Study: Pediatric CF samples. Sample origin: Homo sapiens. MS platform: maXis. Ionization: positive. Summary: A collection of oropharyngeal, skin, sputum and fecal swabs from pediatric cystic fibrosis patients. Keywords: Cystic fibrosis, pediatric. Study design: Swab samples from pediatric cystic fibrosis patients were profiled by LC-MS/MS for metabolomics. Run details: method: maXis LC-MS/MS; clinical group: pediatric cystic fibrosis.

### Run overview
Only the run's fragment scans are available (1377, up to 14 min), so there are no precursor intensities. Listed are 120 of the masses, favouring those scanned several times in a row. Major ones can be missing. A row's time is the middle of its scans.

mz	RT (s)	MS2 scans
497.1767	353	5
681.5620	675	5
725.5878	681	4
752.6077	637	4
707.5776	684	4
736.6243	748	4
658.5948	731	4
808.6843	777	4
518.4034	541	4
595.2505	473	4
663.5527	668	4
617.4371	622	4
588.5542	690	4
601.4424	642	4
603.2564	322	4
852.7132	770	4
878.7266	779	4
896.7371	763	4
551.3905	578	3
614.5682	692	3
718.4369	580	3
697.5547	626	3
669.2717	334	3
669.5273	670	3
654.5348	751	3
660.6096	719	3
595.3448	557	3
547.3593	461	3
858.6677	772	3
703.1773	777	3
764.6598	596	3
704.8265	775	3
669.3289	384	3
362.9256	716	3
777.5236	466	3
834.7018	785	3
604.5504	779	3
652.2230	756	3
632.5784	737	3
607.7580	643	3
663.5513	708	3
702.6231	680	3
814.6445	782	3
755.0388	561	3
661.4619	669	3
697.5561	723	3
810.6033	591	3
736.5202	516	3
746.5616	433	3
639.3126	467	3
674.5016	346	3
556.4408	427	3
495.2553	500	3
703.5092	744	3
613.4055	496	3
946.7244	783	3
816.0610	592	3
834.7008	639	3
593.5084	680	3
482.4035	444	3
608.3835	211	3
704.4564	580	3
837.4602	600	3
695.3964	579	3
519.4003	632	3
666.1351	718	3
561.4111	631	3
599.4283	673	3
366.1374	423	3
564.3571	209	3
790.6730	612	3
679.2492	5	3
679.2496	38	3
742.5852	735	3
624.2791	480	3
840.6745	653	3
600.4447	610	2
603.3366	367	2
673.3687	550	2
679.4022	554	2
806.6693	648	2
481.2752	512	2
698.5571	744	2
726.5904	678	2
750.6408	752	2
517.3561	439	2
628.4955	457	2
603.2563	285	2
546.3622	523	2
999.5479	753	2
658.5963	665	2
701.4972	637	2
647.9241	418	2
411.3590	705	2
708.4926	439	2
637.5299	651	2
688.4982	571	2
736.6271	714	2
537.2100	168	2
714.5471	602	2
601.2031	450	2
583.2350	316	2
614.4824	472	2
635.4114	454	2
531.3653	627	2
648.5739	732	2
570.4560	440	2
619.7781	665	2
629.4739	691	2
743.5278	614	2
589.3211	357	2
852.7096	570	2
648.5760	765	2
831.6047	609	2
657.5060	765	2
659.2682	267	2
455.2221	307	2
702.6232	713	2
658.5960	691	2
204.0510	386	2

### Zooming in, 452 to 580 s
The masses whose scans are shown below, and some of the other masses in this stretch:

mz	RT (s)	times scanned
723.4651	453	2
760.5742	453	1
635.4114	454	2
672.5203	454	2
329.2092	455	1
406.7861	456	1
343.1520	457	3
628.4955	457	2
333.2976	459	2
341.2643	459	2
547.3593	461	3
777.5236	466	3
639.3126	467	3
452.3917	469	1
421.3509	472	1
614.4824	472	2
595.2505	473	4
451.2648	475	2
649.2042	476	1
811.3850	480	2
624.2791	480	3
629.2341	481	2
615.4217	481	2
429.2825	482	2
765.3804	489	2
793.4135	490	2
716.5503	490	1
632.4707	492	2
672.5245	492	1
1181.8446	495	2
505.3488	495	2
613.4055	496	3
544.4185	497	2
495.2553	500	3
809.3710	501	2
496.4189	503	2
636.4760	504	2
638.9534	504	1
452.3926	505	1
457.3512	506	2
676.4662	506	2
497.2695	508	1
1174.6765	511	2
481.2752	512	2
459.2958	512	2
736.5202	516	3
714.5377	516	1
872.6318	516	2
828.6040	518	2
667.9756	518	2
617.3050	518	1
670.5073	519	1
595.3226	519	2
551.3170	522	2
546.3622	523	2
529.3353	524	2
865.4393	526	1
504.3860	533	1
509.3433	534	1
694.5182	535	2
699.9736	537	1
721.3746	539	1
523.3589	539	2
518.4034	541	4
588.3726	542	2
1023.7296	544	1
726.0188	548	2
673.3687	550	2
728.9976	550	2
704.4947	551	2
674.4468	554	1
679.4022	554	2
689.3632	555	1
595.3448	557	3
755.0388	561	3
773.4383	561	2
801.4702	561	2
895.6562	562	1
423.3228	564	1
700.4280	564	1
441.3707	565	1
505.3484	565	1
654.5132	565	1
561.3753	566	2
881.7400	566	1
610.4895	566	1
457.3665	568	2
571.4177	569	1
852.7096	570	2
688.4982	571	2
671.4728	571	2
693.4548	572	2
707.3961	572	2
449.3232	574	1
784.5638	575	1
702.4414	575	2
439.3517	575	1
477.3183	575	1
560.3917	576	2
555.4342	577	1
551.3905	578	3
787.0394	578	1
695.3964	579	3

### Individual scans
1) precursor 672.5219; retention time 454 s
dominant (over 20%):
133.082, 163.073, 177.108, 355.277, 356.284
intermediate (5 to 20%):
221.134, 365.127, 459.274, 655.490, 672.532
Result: Best ion formula, uncertain: C34H74NO11+. The call may need more than this one scan. Some main peaks are unassigned, so the spectrum may be mixed.

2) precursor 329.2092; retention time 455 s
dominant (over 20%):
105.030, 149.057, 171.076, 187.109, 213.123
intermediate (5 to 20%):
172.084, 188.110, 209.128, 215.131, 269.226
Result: Best ion formula, uncertain: C21H29O3+. Some main peaks are unassigned, so the spectrum may be mixed.

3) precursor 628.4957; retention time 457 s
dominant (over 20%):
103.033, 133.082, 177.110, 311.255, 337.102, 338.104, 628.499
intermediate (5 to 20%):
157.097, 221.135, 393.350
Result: Best ion formula, uncertain: C32H70NO10+. The call may need more than this one scan.

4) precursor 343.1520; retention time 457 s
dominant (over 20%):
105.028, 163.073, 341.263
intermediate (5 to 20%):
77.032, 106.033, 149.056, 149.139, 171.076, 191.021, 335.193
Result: The ion is C20H23O5+. Some main peaks are unassigned, so the spectrum may be mixed.

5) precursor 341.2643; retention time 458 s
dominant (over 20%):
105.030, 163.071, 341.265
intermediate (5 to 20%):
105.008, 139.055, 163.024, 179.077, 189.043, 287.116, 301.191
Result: Fragments with one fitting formula: 139.055 C11H7+. No formula scored well. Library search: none.

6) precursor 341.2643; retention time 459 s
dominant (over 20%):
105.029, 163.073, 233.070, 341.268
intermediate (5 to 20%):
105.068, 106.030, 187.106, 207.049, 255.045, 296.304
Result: No formula scored well. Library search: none.

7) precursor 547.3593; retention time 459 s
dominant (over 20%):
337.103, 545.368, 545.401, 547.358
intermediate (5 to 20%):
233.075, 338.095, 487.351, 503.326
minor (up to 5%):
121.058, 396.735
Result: Best ion formula, uncertain: C27H56KO8+. This ion alone may not settle the call. Some main peaks are unassigned, so the spectrum may be mixed.

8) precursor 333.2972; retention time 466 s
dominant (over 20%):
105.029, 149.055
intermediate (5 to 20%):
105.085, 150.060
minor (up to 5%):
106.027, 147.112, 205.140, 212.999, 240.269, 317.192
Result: Best ion formula, uncertain: C19H41O4+. A better scan would help confirm this. Some main peaks are unassigned, so the spectrum may be mixed.

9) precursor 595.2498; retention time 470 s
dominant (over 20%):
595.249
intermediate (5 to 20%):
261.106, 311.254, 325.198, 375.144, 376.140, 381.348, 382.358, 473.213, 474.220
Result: Best ion formula, uncertain: C31H40NaO10+.

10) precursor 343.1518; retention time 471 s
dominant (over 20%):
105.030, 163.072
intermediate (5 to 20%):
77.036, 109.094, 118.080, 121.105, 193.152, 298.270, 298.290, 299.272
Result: The ion is C20H23O5+. A better scan would help confirm this. Some main peaks are unassigned, so the spectrum may be mixed.

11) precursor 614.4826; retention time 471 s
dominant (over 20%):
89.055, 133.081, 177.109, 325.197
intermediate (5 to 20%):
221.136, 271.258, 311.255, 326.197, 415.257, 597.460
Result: Best ion formula, uncertain: C31H68NO10+. A better scan would help confirm this. Some main peaks are unassigned, so the spectrum may be mixed.

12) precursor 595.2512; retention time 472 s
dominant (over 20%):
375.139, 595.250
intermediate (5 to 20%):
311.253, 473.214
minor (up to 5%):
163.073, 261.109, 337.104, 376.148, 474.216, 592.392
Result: Best ion formula, uncertain: C31H40NaO10+. A better scan would help confirm this. (p = 0.81).
Peak formulas, by exact mass:
  163.073 C8H12NaO2+
  261.109 C13H18NaO4+
  337.104 C18H18NaO5+
  375.139 C18H24NaO7+
  376.148 C18H25NaO7+•
  595.250 precursor

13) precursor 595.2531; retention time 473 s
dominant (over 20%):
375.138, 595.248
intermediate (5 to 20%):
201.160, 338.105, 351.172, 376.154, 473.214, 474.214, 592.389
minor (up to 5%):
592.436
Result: Best ion formula, uncertain: C31H40NaO10+. A better scan would help confirm this. (p = 0.79).
Peak formulas, by exact mass:
  351.172 C24H24NaO+
  375.138 C18H24NaO7+
  595.248 precursor

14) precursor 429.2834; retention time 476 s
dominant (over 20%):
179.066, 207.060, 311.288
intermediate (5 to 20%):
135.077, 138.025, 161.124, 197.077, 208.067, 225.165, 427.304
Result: Best ion formula, uncertain: C23H41O7+. A better scan would help confirm this. Some main peaks are unassigned, so the spectrum may be mixed.

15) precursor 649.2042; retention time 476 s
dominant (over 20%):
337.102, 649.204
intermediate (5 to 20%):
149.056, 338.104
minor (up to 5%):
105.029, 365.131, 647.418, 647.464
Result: Candidate ion formulas, none certain: C24H38N2NaO17+ 0.13. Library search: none.

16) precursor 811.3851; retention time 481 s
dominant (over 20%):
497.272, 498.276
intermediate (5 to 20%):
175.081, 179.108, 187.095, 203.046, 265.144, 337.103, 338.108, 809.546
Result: C42H60NaO14+; most likely C42H60O14 as [M+Na]+. No structure assigned. A better scan would help confirm this. (p = 0.72).
Peak formulas, by exact mass:
  203.046 C13H8NaO+
  265.144 C15H21O4+
  337.103 C18H18NaO5+

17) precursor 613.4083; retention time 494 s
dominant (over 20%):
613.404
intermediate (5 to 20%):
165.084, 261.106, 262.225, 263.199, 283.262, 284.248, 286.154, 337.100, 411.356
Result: Best ion formula, uncertain: C35H58NaO7+. A better scan would help confirm this.

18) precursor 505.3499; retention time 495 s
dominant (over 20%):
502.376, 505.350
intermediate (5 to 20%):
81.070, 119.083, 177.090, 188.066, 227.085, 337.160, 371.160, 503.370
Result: Best ion formula, uncertain: C30H49O6+. A better scan would help confirm this.

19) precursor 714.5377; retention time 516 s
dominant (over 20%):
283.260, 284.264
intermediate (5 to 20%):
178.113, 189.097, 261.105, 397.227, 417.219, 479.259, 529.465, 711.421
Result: No formula scored well. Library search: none.

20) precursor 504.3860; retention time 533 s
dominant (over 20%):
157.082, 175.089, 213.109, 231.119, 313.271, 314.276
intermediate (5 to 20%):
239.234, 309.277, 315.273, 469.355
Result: Best ion formula, uncertain: C27H54NO7+. A better scan would help confirm this. Some main peaks are unassigned, so the spectrum may be mixed.

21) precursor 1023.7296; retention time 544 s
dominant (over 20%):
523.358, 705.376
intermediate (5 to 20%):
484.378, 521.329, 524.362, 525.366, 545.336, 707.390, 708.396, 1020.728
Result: Best ion formula, uncertain: C56H104NaO14+. A better scan would help confirm this. Some main peaks are unassigned, so the spectrum may be mixed.

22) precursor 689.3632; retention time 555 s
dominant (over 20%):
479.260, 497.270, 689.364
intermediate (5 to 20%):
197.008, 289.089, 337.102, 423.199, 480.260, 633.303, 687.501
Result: Precursor loses C4H8 to 633.303. No formula scored well. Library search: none.

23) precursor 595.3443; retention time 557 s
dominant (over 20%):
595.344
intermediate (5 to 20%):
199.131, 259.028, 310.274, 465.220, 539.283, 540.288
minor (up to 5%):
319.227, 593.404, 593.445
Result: Precursor loses C4H8 to 539.283. No formula scored well. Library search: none.

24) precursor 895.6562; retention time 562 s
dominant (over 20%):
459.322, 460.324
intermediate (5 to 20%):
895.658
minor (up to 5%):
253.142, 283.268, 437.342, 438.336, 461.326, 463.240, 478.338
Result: Best ion formula, uncertain: C60H88NaO4+. (p = 0.53)

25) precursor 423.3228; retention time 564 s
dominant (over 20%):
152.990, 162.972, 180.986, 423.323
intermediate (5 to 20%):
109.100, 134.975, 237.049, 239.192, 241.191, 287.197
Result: Best ion formula, uncertain: C27H44NaO2+. This ion alone may not settle the call.

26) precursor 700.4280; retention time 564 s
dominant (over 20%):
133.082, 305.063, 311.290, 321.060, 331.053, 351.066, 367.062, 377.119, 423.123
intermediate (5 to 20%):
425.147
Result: Best ion formula, uncertain: C36H62NO12+. A better scan would help confirm this.

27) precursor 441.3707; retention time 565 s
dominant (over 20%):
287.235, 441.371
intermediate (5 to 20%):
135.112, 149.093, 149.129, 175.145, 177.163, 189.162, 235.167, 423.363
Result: The ion is C30H49O2+. A better scan would help confirm this.

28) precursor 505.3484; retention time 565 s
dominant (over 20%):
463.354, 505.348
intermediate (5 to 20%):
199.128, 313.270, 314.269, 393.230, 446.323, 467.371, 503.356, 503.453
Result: Best ion formula, uncertain: C28H50NaO6+. A better scan would help confirm this.

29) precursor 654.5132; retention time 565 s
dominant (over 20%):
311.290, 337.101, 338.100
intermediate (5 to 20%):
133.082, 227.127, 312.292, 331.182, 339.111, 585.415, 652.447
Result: C34H72NO10+; most likely C34H68O10 as [M+NH4]+. No structure assigned.

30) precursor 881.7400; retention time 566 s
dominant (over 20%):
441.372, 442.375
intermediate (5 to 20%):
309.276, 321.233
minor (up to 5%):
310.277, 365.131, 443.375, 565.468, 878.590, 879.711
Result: Best ion formula, uncertain: C60H97O4+. A better scan would help confirm this. (p = 0.77).
Peak formulas, by exact mass:
  441.372 C30H49O2+

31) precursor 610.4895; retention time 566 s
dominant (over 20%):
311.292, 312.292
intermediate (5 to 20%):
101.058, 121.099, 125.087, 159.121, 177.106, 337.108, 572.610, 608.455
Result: C32H68NO9+; most likely C32H64O9 as [M+NH4]+. No structure assigned. (p = 0.83). Class: Fatty Acyls. A better scan would help confirm this.
Chance of each structure for C32H64O9 [M+NH4]+:
  CCCCCCCCCCCCCCCCCC(=O)OCCOCCOCCOCCOCCOCCOCCO, p=0.46
  something else, p=0.54
Peak formulas, by exact mass:
  311.292 C20H39O2+

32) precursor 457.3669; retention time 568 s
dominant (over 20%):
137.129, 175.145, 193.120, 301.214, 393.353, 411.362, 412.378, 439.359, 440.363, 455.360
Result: C30H49O3+; most likely C30H48O3 as [M+H]+. No structure assigned. Some main peaks are unassigned, so the spectrum may be mixed.

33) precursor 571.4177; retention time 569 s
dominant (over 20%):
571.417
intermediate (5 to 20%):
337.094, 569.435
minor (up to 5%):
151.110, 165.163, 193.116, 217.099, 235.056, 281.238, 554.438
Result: Fragments with one fitting formula: 165.163 C12H21+. No formula scored well. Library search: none.

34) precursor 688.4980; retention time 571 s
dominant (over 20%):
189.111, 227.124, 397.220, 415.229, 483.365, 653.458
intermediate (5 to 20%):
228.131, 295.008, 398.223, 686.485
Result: The ion is C37H70NO10+. Some main peaks are unassigned, so the spectrum may be mixed.

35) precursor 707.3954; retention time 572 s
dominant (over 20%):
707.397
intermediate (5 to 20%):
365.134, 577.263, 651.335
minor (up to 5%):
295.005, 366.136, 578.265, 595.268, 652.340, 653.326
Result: Best ion formula, uncertain: C36H60NaO12+. (p = 0.57).
Peak formulas, by exact mass:
  295.005 C10H8NaO9+
  577.263 C28H42NaO11+
  595.268 C28H44NaO12+
  651.335 C32H52NaO12+ (C4H8 lost)
  707.397 precursor

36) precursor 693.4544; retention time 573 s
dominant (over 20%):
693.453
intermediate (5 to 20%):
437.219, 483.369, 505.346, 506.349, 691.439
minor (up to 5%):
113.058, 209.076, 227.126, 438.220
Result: The ion is C37H66NaO10+. A better scan would help confirm this.

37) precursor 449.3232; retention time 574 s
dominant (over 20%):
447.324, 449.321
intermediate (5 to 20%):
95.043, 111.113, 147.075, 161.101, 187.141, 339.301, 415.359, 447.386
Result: Best ion formula, uncertain: C25H46NaO5+. This ion alone may not settle the call.

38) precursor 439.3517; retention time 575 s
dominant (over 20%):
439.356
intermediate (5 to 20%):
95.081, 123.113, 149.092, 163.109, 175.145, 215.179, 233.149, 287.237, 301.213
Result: No formula scored well. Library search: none.

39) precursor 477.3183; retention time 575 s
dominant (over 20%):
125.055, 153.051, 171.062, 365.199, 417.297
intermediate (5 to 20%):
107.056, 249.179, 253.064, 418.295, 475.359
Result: Precursor loses C2H4O2 to 417.297. No formula scored well. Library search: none.

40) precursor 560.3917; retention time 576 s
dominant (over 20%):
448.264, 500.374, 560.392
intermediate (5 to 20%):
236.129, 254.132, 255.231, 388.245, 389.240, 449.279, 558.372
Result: Best ion formula, uncertain: C31H55NNaO6+. A better scan would help confirm this.

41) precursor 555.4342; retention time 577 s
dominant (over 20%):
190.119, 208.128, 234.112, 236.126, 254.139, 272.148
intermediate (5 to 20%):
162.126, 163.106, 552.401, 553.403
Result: Best ion formula, uncertain: C31H59N2O6+. This ion alone may not settle the call. (p = 0.72).
Peak formulas, by exact mass:
  234.112 C13H16NO3+
  236.126 C13H18NO3+
  254.139 C13H20NO4+
  272.148 C13H22NO5+

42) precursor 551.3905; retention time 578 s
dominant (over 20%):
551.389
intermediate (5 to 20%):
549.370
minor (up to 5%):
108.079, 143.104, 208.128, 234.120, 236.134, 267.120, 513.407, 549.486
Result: Best ion formula, uncertain: C30H56NaO7+. This ion alone may not settle the call.

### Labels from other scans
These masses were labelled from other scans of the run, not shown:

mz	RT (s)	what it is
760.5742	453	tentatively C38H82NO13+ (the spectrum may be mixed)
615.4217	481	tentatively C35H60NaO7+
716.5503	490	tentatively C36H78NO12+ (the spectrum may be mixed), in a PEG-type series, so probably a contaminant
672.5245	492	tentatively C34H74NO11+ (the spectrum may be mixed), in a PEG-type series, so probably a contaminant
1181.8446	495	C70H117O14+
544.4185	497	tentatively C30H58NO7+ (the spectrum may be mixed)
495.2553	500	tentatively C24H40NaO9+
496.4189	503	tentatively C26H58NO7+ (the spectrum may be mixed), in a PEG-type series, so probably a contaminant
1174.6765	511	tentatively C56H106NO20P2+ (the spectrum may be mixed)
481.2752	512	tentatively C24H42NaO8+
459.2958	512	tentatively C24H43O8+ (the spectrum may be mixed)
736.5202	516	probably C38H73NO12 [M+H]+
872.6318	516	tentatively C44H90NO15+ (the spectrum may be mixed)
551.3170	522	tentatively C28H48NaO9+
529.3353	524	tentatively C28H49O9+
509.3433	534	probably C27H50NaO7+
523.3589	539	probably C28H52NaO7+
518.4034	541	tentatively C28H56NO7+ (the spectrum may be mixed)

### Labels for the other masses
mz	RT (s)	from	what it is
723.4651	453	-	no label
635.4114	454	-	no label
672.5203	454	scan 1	tentatively C34H74NO11+ (the spectrum may be mixed)
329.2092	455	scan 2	tentatively C21H29O3+ (the spectrum may be mixed)
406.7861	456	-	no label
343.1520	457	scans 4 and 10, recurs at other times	probably C20H23O5+ (the spectrum may be mixed) (perhaps background, or a peak's tail)
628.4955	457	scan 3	tentatively C32H70NO10+
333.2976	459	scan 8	tentatively C19H41O4+ (the spectrum may be mixed)
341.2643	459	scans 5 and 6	no label
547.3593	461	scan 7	tentatively C27H56KO8+ (the spectrum may be mixed)
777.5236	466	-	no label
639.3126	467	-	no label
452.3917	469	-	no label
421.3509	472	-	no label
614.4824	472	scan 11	tentatively C31H68NO10+ (the spectrum may be mixed)
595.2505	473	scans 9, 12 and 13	tentatively C31H40NaO10+
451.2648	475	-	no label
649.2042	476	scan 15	no label
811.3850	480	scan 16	probably C42H60O14 [M+Na]+
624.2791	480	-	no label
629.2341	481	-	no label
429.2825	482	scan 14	tentatively C23H41O7+ (the spectrum may be mixed)
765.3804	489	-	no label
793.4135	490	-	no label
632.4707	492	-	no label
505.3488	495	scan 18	tentatively C30H49O6+
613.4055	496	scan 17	tentatively C35H58NaO7+
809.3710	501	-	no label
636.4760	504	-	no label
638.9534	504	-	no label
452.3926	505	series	probably a PEG-type polymer or detergent, in a series 44.026 Da apart in neutral mass
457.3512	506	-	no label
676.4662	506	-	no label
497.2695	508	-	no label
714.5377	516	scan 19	no label
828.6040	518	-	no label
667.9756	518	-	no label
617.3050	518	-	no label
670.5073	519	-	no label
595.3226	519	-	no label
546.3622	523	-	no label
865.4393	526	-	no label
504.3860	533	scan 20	tentatively C27H54NO7+ (the spectrum may be mixed)
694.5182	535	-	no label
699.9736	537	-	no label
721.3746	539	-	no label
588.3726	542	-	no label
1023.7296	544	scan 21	tentatively C56H104NaO14+ (the spectrum may be mixed)
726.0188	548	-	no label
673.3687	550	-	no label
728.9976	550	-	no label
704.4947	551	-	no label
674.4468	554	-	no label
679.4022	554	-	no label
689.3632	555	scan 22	no label
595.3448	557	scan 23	no label
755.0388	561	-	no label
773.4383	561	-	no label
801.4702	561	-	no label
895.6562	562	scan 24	tentatively C60H88NaO4+
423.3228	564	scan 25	tentatively C27H44NaO2+
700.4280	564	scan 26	tentatively C36H62NO12+
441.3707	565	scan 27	probably C30H49O2+
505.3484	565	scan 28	tentatively C28H50NaO6+
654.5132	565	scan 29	probably C34H68O10 [M+NH4]+
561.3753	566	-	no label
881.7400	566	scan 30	tentatively C60H97O4+
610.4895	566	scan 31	probably C32H64O9 [M+NH4]+
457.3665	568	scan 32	probably C30H48O3 [M+H]+ (the spectrum may be mixed)
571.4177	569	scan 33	no label
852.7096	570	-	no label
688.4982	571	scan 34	probably C37H70NO10+ (the spectrum may be mixed)
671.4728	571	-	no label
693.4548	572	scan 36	probably C37H66NaO10+
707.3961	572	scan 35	tentatively C36H60NaO12+
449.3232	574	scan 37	tentatively C25H46NaO5+
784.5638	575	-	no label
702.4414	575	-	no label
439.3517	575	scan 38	no label
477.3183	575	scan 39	no label
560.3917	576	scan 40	tentatively C31H55NNaO6+
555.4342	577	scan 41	tentatively C31H59N2O6+
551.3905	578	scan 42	tentatively C30H56NaO7+
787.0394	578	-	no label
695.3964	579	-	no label